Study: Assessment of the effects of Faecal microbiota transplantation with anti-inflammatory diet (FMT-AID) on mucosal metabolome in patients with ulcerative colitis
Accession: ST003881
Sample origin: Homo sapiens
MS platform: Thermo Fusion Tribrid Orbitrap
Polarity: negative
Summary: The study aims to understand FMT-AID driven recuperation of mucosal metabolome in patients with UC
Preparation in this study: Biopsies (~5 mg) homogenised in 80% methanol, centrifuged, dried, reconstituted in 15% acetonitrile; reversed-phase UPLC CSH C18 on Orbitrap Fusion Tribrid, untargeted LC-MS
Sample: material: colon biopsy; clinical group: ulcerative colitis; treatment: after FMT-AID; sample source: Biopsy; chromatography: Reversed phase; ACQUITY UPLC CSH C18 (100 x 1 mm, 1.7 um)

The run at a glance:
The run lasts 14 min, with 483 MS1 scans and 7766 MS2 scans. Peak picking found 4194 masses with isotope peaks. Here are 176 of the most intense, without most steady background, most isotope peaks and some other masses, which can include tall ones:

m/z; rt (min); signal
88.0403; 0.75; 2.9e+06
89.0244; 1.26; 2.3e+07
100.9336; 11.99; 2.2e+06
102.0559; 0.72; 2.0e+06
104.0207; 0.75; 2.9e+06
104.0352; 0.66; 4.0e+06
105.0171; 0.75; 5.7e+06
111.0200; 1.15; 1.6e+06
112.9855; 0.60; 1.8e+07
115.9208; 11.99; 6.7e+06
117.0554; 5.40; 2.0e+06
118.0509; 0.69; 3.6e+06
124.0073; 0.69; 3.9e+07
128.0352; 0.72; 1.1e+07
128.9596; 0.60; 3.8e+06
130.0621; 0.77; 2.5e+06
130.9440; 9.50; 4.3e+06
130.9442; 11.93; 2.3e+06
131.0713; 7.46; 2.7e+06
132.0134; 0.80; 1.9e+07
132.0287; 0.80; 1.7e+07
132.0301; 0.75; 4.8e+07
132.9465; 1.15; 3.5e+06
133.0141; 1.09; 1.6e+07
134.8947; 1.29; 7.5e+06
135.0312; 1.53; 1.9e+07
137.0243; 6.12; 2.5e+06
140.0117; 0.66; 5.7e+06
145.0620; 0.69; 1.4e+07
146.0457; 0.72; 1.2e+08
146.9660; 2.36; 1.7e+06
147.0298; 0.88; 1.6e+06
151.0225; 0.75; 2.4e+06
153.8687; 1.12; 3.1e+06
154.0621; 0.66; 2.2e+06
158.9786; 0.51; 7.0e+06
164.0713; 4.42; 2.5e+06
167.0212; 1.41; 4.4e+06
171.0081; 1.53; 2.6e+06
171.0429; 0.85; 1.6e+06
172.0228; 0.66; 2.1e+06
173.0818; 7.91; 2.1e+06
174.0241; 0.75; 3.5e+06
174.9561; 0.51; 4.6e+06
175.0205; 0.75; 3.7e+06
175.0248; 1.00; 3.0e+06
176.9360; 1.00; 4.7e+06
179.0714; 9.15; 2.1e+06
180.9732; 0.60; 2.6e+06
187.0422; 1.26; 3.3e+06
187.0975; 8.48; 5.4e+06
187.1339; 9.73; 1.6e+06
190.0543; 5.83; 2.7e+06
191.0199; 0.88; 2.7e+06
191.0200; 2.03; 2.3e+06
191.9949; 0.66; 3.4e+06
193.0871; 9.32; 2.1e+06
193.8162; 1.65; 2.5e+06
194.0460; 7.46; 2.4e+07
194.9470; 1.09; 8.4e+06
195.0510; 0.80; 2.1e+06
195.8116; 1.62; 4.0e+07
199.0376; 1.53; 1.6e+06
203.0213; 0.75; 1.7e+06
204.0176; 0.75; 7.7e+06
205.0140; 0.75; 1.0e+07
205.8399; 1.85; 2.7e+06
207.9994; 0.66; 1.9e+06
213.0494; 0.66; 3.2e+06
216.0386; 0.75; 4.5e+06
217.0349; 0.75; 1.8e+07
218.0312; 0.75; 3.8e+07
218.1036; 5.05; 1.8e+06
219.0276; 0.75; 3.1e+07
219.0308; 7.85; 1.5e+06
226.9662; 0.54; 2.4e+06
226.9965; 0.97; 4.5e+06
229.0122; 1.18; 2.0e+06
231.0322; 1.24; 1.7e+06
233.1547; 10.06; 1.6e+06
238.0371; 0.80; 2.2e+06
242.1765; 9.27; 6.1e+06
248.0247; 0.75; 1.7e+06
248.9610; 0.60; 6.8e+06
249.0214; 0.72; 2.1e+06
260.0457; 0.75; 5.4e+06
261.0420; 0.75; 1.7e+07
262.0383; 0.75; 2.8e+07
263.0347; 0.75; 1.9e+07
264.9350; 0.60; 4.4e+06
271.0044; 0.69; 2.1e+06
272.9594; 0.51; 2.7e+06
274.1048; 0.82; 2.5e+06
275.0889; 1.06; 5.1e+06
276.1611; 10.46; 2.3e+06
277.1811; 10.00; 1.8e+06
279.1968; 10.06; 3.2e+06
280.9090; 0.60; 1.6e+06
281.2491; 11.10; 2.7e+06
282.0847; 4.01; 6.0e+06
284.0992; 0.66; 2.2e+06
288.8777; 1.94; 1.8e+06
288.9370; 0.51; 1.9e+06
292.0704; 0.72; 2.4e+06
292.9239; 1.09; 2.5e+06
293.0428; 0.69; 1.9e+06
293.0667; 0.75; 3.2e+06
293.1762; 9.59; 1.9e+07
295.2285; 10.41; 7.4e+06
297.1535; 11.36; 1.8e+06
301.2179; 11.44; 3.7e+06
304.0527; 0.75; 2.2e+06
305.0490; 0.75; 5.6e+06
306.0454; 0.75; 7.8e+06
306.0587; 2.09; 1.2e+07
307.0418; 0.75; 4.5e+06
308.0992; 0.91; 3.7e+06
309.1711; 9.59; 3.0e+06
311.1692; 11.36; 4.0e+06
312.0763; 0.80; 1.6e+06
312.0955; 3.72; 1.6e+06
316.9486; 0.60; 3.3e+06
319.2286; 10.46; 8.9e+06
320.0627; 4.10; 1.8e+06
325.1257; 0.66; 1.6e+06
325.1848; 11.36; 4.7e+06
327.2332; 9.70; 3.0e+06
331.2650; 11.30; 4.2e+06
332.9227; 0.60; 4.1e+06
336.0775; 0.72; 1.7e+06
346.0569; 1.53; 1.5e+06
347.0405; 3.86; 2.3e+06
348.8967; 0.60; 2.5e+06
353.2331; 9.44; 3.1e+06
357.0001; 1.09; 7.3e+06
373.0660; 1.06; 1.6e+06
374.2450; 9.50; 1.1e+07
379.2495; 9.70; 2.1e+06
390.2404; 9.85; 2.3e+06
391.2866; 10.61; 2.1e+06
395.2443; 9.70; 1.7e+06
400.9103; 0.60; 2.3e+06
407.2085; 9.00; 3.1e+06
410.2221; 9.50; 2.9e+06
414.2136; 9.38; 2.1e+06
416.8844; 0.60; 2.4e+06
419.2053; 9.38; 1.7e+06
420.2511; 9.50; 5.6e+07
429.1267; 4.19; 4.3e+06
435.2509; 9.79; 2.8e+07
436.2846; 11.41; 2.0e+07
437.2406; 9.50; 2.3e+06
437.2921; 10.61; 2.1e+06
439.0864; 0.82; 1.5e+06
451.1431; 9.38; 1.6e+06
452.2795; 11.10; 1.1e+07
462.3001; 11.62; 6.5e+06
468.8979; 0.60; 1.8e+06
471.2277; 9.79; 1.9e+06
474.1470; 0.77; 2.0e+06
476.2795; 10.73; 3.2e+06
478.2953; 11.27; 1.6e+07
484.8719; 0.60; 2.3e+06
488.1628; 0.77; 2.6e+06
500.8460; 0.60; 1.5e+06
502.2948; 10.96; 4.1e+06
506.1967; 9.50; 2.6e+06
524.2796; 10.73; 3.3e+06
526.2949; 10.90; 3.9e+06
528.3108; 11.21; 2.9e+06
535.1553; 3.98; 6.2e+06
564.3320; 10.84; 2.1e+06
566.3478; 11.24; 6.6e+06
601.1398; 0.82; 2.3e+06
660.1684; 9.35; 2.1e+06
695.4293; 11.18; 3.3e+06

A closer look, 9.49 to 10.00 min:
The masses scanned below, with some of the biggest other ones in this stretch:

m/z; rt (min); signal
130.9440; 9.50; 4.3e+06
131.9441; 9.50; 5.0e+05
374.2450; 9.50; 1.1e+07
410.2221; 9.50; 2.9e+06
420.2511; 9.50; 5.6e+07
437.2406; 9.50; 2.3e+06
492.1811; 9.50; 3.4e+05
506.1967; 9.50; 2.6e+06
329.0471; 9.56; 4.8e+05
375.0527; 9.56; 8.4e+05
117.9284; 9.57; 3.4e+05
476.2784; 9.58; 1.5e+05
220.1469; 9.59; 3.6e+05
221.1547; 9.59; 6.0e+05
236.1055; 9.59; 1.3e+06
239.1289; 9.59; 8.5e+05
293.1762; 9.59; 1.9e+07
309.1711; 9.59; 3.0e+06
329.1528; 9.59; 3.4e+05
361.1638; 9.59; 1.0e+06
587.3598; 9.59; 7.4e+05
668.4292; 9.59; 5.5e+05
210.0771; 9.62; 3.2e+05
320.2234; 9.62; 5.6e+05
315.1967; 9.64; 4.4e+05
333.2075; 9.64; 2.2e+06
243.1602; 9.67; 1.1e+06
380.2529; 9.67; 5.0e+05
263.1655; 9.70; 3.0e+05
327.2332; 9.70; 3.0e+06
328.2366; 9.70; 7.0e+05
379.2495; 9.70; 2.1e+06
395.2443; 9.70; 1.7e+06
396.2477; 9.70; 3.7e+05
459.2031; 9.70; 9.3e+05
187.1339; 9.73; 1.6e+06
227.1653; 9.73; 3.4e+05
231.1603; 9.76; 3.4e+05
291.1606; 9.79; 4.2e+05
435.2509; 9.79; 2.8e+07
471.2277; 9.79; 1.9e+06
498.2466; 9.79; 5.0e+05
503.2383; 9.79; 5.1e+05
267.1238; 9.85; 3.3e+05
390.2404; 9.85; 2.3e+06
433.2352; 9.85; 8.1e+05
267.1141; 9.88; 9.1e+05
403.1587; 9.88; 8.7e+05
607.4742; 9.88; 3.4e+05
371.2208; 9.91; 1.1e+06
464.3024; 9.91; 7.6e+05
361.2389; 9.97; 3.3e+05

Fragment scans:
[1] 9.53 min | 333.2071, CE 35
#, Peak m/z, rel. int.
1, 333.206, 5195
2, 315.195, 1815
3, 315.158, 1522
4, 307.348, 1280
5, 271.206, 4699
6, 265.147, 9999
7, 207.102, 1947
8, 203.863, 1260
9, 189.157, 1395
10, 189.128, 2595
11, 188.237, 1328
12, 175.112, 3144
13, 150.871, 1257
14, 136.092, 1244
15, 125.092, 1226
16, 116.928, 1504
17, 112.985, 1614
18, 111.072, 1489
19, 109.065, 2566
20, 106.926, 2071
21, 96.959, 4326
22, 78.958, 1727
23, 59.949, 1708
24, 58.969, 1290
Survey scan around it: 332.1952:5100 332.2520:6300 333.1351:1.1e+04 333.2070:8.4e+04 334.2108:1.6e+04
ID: Composition C20H29O4-; not identified further.

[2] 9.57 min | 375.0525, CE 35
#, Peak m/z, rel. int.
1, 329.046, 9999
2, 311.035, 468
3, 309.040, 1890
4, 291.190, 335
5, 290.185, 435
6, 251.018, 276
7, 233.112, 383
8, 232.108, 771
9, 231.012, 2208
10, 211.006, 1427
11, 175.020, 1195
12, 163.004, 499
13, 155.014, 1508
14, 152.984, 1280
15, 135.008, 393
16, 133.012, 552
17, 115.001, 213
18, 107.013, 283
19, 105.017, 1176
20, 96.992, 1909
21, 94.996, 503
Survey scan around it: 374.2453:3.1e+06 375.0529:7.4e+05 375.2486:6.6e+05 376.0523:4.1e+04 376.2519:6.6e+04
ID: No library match. Formula: undetermined. Mass differences fit CH2O2 to 329.046.

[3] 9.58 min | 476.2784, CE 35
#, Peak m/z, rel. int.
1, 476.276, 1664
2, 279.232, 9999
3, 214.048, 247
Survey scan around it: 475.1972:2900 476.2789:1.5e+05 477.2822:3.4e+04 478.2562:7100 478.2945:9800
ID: Level 3: LPE 18:2 | C23H44NO7P | [M-H]-. Double-bond position and branching are not determined.
Peaks: 279.232 C18H31O2- | 476.276 C23H43NO7P- (precursor)

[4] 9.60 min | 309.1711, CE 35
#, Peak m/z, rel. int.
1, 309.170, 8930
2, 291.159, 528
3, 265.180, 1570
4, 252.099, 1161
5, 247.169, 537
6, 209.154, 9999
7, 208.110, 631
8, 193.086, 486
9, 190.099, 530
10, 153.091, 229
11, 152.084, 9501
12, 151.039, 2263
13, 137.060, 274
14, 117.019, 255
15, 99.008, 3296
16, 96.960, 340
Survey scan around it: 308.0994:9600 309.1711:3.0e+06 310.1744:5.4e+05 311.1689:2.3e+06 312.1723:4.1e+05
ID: Composition C17H25O5-; not identified further. Estimated probability 1.00.
Peaks: 99.008 C4H3O3- | 151.039 C8H7O3- | 152.084 C9H12O2-• | 193.086 C11H13O3- | 209.154 C13H21O2- | 247.169 C16H23O2- | 252.099 C13H16O5-• | 265.180 C16H25O3- | 291.159 C17H23O4- | 309.170 C17H25O5- (precursor)

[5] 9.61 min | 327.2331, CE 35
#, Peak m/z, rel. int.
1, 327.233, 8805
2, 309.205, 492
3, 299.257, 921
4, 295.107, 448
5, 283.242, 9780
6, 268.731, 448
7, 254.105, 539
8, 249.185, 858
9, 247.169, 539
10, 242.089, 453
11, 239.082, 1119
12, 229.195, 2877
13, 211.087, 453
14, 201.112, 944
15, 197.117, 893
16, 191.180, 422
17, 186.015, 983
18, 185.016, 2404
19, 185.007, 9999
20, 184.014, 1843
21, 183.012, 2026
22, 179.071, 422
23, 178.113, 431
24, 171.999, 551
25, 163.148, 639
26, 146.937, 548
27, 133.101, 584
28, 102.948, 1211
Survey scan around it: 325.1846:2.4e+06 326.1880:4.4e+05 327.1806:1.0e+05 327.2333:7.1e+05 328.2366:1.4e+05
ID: Composition C22H31O2-; not identified further.

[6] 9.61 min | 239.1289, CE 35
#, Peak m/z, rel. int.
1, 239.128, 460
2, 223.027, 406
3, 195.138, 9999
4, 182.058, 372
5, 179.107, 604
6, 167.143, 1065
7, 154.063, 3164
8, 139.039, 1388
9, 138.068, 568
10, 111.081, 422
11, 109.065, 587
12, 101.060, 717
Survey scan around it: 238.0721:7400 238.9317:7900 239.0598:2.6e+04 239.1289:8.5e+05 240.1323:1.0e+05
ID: C13H19O4-; most likely C13H20O4 as [M-H]-. No structure assigned. Estimated probability 0.99.
Ranked candidates for C13H20O4 [M-H]-: CC(C)CC(=O)C1=C(O)C(CC(C)C)OC1=O (0.07) | CC(C)(C)C(=O)C1(O)OC(=O)C=C1C(C)(C)C (in silico) (0.07) | other (0.86)
Peaks: 101.060 C5H9O2- | 109.065 C7H9O- | 111.081 C7H11O- | 139.039 C7H7O3- | 154.063 C8H10O3-• | 167.143 C11H19O- | 179.107 C11H15O2- | 195.138 C12H19O2- | 239.128 C13H19O4- (precursor)

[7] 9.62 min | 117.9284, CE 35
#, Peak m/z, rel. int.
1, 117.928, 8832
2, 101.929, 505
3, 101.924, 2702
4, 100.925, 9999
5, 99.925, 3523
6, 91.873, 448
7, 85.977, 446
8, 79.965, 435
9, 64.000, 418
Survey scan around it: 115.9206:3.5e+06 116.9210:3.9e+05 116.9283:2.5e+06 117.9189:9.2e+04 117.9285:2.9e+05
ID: Likely inorganic or metal-containing ion. A better scan would help confirm this. Estimated probability 0.78.

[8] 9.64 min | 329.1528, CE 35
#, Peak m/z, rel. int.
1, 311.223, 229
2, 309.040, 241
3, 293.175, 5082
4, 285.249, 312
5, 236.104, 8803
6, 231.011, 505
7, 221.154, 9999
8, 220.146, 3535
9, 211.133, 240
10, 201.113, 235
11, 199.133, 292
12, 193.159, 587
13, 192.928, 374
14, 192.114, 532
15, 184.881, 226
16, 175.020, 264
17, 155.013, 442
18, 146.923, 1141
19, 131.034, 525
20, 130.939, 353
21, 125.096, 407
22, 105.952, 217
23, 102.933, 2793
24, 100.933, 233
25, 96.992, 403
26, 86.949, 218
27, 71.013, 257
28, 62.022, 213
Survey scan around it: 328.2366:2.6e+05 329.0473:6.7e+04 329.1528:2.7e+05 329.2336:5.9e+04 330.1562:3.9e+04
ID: Tentative composition C17H26ClO4-. Estimated probability 0.71.
Peaks: 96.992 C4HO3- | 125.096 C8H13O- | 131.034 C5H7O4- | 193.159 C13H21O- | 220.146 C14H20O2-• | 221.154 C14H21O2- | 293.175 C17H25O4-

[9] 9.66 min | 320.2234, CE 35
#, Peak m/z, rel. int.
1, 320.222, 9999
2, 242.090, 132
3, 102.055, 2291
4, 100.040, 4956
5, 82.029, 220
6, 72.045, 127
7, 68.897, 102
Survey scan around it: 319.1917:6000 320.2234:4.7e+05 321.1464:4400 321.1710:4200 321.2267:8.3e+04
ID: C19H30NO3-; most likely C19H31NO3 as [M-H]-. No structure assigned. Estimated probability 0.99. Class: Benzene and substituted derivatives.
Ranked candidates for C19H31NO3 [M-H]-: CC(C)(C)c1cc(CCC(=O)NCCO)cc(C(C)(C)C)c1O (0.49) | other (0.51)
Peaks: 82.029 C4H4NO- | 100.040 C4H6NO2- | 102.055 C4H8NO2- | 320.222 C19H30NO3- (precursor)

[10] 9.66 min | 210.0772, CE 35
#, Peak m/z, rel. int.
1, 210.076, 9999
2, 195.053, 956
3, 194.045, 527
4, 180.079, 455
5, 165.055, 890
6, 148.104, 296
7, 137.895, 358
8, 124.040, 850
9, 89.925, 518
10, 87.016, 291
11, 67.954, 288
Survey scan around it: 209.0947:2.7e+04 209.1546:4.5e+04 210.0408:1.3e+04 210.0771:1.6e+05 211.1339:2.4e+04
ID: [M-H]- of C10H13NO4; best candidate, uncertain: 3-tert-butyl-5-nitrobenzene-1,2-diol, CC(C)(C)c1cc([N+](=O)[O-])cc(O)c1O. Estimated probability 0.60.
Ranked candidates for C10H13NO4 [M-H]-: 3-tert-butyl-5-nitrobenzene-1,2-diol, CC(C)(C)c1cc([N+](=O)[O-])cc(O)c1O (0.60) | other (0.40)
Peaks: 124.040 C6H6NO2- | 165.055 C9H9O3- | 194.045 C9H8NO4- | 195.053 C9H9NO4-• | 210.076 C10H12NO4- (precursor)

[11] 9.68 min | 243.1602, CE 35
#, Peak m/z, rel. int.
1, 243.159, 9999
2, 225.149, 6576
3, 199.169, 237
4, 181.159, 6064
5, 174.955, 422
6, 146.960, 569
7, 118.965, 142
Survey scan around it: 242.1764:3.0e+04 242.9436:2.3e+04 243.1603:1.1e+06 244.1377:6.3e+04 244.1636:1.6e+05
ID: Putatively Brassylic acid (C13H24O4, [M-H]-): O=C(O)CCCCCCCCCCCC(=O)O Chain isomers are possible. (Lipids and lipid-like molecules / Fatty Acyls).
Peaks: 181.159 C12H21O- | 199.169 C12H23O2- | 225.149 C13H21O3- | 243.159 C13H23O4- (precursor)

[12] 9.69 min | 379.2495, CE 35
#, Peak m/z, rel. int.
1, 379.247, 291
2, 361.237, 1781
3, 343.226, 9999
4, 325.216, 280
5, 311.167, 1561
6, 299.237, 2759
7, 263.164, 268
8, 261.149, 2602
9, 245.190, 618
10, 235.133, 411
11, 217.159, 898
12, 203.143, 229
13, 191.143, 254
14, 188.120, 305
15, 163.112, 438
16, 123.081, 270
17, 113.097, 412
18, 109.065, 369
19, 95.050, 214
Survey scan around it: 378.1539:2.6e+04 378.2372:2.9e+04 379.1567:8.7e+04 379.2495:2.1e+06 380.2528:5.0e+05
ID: 1a,1b-dihomo-PGE2 (LMFA03010155), C22H36O5, [M-H]-, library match (level 2). SMILES CCCCCC(O)C=CC1C(O)CC(=O)C1CC=CCCCCCC(=O)O. (Fatty Acyls).
Peaks: 95.050 C6H7O- | 109.065 C7H9O- | 113.097 C7H13O- | 123.081 C8H11O- | 163.112 C11H15O- | 191.143 C13H19O- | 203.143 C14H19O- | 217.159 C15H21O- | 235.133 C14H19O3- | 245.190 C17H25O- | 261.149 C16H21O3- | 263.164 C16H23O3- (piece *C=CCC1C(=O)CC(O)C1C=CC(O)CCCCC) | 299.237 C21H31O- | 325.216 C22H29O2- | 343.226 C22H31O3- | 361.237 C22H33O4- | 379.247 C22H35O5- (precursor)

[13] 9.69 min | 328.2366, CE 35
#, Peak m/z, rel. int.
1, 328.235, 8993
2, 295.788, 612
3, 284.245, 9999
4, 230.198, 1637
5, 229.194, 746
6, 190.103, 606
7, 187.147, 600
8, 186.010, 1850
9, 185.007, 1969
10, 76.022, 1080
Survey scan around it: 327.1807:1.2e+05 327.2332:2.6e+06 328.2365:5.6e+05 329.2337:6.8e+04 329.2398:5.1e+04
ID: Composition C22H31O2-; not identified further. The selected precursor is its M+1 isotope peak.

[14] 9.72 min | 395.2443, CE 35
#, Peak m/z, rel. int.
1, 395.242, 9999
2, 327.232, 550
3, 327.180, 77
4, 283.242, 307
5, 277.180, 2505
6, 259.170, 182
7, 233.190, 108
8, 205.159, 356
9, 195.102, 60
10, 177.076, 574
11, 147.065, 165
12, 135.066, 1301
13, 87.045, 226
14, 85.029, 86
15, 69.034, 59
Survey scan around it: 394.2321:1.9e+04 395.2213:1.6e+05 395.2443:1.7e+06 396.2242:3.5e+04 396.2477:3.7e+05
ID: [M-H]- of C22H36O6; best candidate, uncertain: CC(C)(C)c1cc(CCC(=O)OCC(CO)(CO)CO)cc(C(C)(C)C)c1O. Estimated probability 0.64.
Ranked candidates for C22H36O6 [M-H]-: CC(C)(C)c1cc(CCC(=O)OCC(CO)(CO)CO)cc(C(C)(C)C)c1O (0.64) | CCCCc1cc(CCC(=O)OCC(CO)(CO)CO)cc(CCCC)c1O (0.05) | other (0.31)
Peaks: 87.045 C4H7O2- | 135.066 C5H11O4- | 147.065 C6H11O4- | 177.076 C7H13O5- | 205.159 C14H21O- | 233.190 C16H25O- | 259.170 C17H23O2- | 277.180 C17H25O3- | 283.242 C21H31- | 395.242 C22H35O6- (precursor)

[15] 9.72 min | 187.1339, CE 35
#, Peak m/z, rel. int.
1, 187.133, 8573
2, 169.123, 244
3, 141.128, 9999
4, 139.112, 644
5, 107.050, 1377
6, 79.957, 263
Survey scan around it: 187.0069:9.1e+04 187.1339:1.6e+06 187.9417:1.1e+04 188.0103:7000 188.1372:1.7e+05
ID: Composition C10H19O3-; not identified further. Estimated probability 1.00. Class: Fatty Acyls.
Peaks: 107.050 C7H7O- | 139.112 C9H15O- | 141.128 C9H17O- | 187.133 C10H19O3- (precursor)

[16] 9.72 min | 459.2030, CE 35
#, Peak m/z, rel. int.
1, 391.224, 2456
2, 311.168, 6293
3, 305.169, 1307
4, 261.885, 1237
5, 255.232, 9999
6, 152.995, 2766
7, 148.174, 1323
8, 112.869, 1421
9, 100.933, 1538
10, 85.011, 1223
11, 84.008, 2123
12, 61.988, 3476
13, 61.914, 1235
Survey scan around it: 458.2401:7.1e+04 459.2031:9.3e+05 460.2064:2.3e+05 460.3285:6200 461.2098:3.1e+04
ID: Tentative composition C25H31O8-. A better scan would help confirm this. Much of the strong signal is not assigned to this ion.

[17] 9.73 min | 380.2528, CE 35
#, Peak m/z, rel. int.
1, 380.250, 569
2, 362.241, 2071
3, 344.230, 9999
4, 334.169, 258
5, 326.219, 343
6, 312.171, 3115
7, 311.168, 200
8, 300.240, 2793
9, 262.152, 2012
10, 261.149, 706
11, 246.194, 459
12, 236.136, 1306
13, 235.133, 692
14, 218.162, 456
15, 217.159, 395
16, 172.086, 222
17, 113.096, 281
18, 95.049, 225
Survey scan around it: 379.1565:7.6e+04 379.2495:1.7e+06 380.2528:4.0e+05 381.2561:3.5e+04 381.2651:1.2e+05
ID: Composition C22H35O5-; not identified further. The selected precursor is its M+1 isotope peak.

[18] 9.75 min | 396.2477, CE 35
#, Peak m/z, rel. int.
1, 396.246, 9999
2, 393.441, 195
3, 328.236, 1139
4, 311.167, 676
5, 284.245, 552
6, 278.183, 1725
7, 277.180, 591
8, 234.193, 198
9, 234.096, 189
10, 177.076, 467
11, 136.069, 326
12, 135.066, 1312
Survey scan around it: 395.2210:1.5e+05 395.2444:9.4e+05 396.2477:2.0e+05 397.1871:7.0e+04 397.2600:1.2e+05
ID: Composition C22H35O6-; not identified further. The selected precursor is its M+1 isotope peak.

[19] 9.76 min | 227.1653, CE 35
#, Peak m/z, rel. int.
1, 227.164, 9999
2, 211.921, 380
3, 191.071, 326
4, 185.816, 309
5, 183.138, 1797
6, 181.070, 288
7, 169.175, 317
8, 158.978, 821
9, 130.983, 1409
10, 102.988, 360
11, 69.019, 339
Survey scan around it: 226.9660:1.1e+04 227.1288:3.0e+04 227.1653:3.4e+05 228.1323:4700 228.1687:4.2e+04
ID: Tentative composition C13H23O3-.

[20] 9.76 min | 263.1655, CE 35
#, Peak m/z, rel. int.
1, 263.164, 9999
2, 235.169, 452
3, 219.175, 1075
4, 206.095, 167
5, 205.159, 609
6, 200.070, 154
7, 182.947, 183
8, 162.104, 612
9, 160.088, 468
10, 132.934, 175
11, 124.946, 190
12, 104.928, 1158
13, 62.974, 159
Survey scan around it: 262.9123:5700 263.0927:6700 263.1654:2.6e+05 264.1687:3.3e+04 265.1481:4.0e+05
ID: Composition C16H23O3-; not identified further. Possibly formed in the source. Estimated probability 0.99.
Peaks: 160.088 C11H12O-• | 162.104 C11H14O-• | 205.159 C14H21O- | 206.095 C12H14O3-• | 219.175 C15H23O- | 235.169 C15H23O2- | 263.164 C16H23O3- (precursor)

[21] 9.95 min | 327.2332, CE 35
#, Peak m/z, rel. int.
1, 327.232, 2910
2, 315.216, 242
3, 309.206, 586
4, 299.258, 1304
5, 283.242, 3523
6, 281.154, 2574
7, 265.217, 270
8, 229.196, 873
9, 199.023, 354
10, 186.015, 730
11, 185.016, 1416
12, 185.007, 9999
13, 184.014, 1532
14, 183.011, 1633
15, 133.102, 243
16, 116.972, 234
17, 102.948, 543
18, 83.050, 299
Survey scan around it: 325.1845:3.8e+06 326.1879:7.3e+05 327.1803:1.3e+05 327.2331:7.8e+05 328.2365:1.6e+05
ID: Composition C22H31O2-; not identified further.

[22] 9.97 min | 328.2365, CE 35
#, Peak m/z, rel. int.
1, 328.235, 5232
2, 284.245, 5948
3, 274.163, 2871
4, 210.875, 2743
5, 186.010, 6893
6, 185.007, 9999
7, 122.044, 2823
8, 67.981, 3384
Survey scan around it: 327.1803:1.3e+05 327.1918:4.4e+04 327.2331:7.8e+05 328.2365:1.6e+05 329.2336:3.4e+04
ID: Composition C22H31O2-; not identified further. The selected precursor is its M+1 isotope peak.

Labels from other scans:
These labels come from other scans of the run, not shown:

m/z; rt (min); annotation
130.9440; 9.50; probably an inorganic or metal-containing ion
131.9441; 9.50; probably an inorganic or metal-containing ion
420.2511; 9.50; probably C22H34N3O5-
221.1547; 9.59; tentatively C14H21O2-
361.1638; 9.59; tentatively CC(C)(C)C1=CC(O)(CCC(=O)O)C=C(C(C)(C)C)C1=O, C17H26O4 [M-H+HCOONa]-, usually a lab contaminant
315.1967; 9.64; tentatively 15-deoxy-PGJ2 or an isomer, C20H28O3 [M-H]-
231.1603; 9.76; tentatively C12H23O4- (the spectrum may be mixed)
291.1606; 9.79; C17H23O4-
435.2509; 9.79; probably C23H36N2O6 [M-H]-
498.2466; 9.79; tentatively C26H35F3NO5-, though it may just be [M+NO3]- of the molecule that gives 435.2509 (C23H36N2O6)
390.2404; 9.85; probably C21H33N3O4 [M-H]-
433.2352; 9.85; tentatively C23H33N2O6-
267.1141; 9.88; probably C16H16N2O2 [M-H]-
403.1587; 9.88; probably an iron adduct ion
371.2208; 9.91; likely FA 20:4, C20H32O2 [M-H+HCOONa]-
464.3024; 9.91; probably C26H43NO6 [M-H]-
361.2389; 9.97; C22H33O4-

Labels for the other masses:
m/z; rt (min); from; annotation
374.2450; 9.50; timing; probably [M-H]- of the molecule that gives 420.2511 (C21H33N3O3)
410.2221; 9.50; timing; probably [M+Cl]- of the molecule that gives 420.2511 (C21H33N3O3)
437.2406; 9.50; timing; probably [M+NO3]- of the molecule that gives 420.2511 (C21H33N3O3)
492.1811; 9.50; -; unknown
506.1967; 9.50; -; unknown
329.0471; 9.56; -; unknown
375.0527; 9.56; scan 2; unknown
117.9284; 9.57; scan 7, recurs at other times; probably an inorganic or metal-containing ion (perhaps background, or a peak's tail)
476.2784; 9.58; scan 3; LPE 18:2, C23H44NO7P [M-H]-
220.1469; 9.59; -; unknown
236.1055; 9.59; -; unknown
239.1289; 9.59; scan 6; probably C13H20O4 [M-H]-
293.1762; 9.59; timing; probably [M-H]- of the molecule that gives 361.1638 (tentatively CC(C)(C)C1=CC(O)(CCC(=O)O)C=C(C(C)(C)C)C1=O), usually a lab contaminant
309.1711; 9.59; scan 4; C17H25O5-
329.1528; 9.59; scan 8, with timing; probably [M+Cl]- of the molecule that gives 361.1638 (tentatively CC(C)(C)C1=CC(O)(CCC(=O)O)C=C(C(C)(C)C)C1=O), usually a lab contaminant
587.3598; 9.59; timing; probably [2M-H]- of the molecule that gives 361.1638 (tentatively CC(C)(C)C1=CC(O)(CCC(=O)O)C=C(C(C)(C)C)C1=O), usually a lab contaminant
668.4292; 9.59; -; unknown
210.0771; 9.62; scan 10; tentatively 3-tert-butyl-5-nitrobenzene-1,2-diol, C10H13NO4 [M-H]-
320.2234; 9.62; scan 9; probably C19H31NO3 [M-H]-
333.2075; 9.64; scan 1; probably C20H29O4-
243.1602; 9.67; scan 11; putatively Brassylic acid or an isomer, C13H24O4 [M-H]-, usually a lab contaminant
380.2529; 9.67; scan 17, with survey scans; probably an isotope peak of 379.2495
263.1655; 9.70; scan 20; C16H23O3-
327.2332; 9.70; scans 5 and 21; probably C22H31O2-
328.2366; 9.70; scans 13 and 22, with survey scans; probably an isotope peak of 327.2332
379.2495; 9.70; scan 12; putatively 1a,1b-dihomo-PGE2 (LMFA03010155), C22H36O5 [M-H]-
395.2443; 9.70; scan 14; tentatively CC(C)(C)c1cc(CCC(=O)OCC(CO)(CO)CO)cc(C(C)(C)C)c1O, C22H36O6 [M-H]-, usually a lab contaminant
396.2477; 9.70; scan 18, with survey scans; probably an isotope peak of 395.2443
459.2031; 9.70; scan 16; tentatively C25H31O8- (the spectrum may be mixed)
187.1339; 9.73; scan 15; C10H19O3-
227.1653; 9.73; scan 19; tentatively C13H23O3-
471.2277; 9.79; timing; probably [M+Cl]- of the molecule that gives 435.2509 (C23H36N2O6)
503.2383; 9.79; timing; probably [M-H+HCOONa]- of the molecule that gives 435.2509 (C23H36N2O6)
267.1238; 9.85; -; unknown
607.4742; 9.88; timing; probably [2M-H]- of the molecule that gives 371.2208 (likely FA 20:4)

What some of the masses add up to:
- At 9.50 min, 4 masses probably come from one molecule, C21H33N3O3: 420.2511 [M+HCOO]-, 374.2450 [M-H]-, 410.2221 [M+Cl]- and 437.2406 [M+NO3]-.
- At 9.59 min, 4 masses probably come from one molecule, tentatively CC(C)(C)C1=CC(O)(CCC(=O)O)C=C(C(C)(C)C)C1=O (C17H26O4), usually a lab contaminant: 361.1638 [M-H+HCOONa]-, 293.1762 [M-H]-, 329.1528 [M+Cl]- and 587.3598 [2M-H]-.
- At 9.79 min, 3 masses probably come from one molecule, C23H36N2O6: 435.2509 [M-H]-, 471.2277 [M+Cl]- and 503.2383 [M-H+HCOONa]-.
- At 9.91 min, 2 masses probably come from one molecule, likely FA 20:4 (C20H32O2): 371.2208 [M-H+HCOONa]- and 607.4742 [2M-H]-.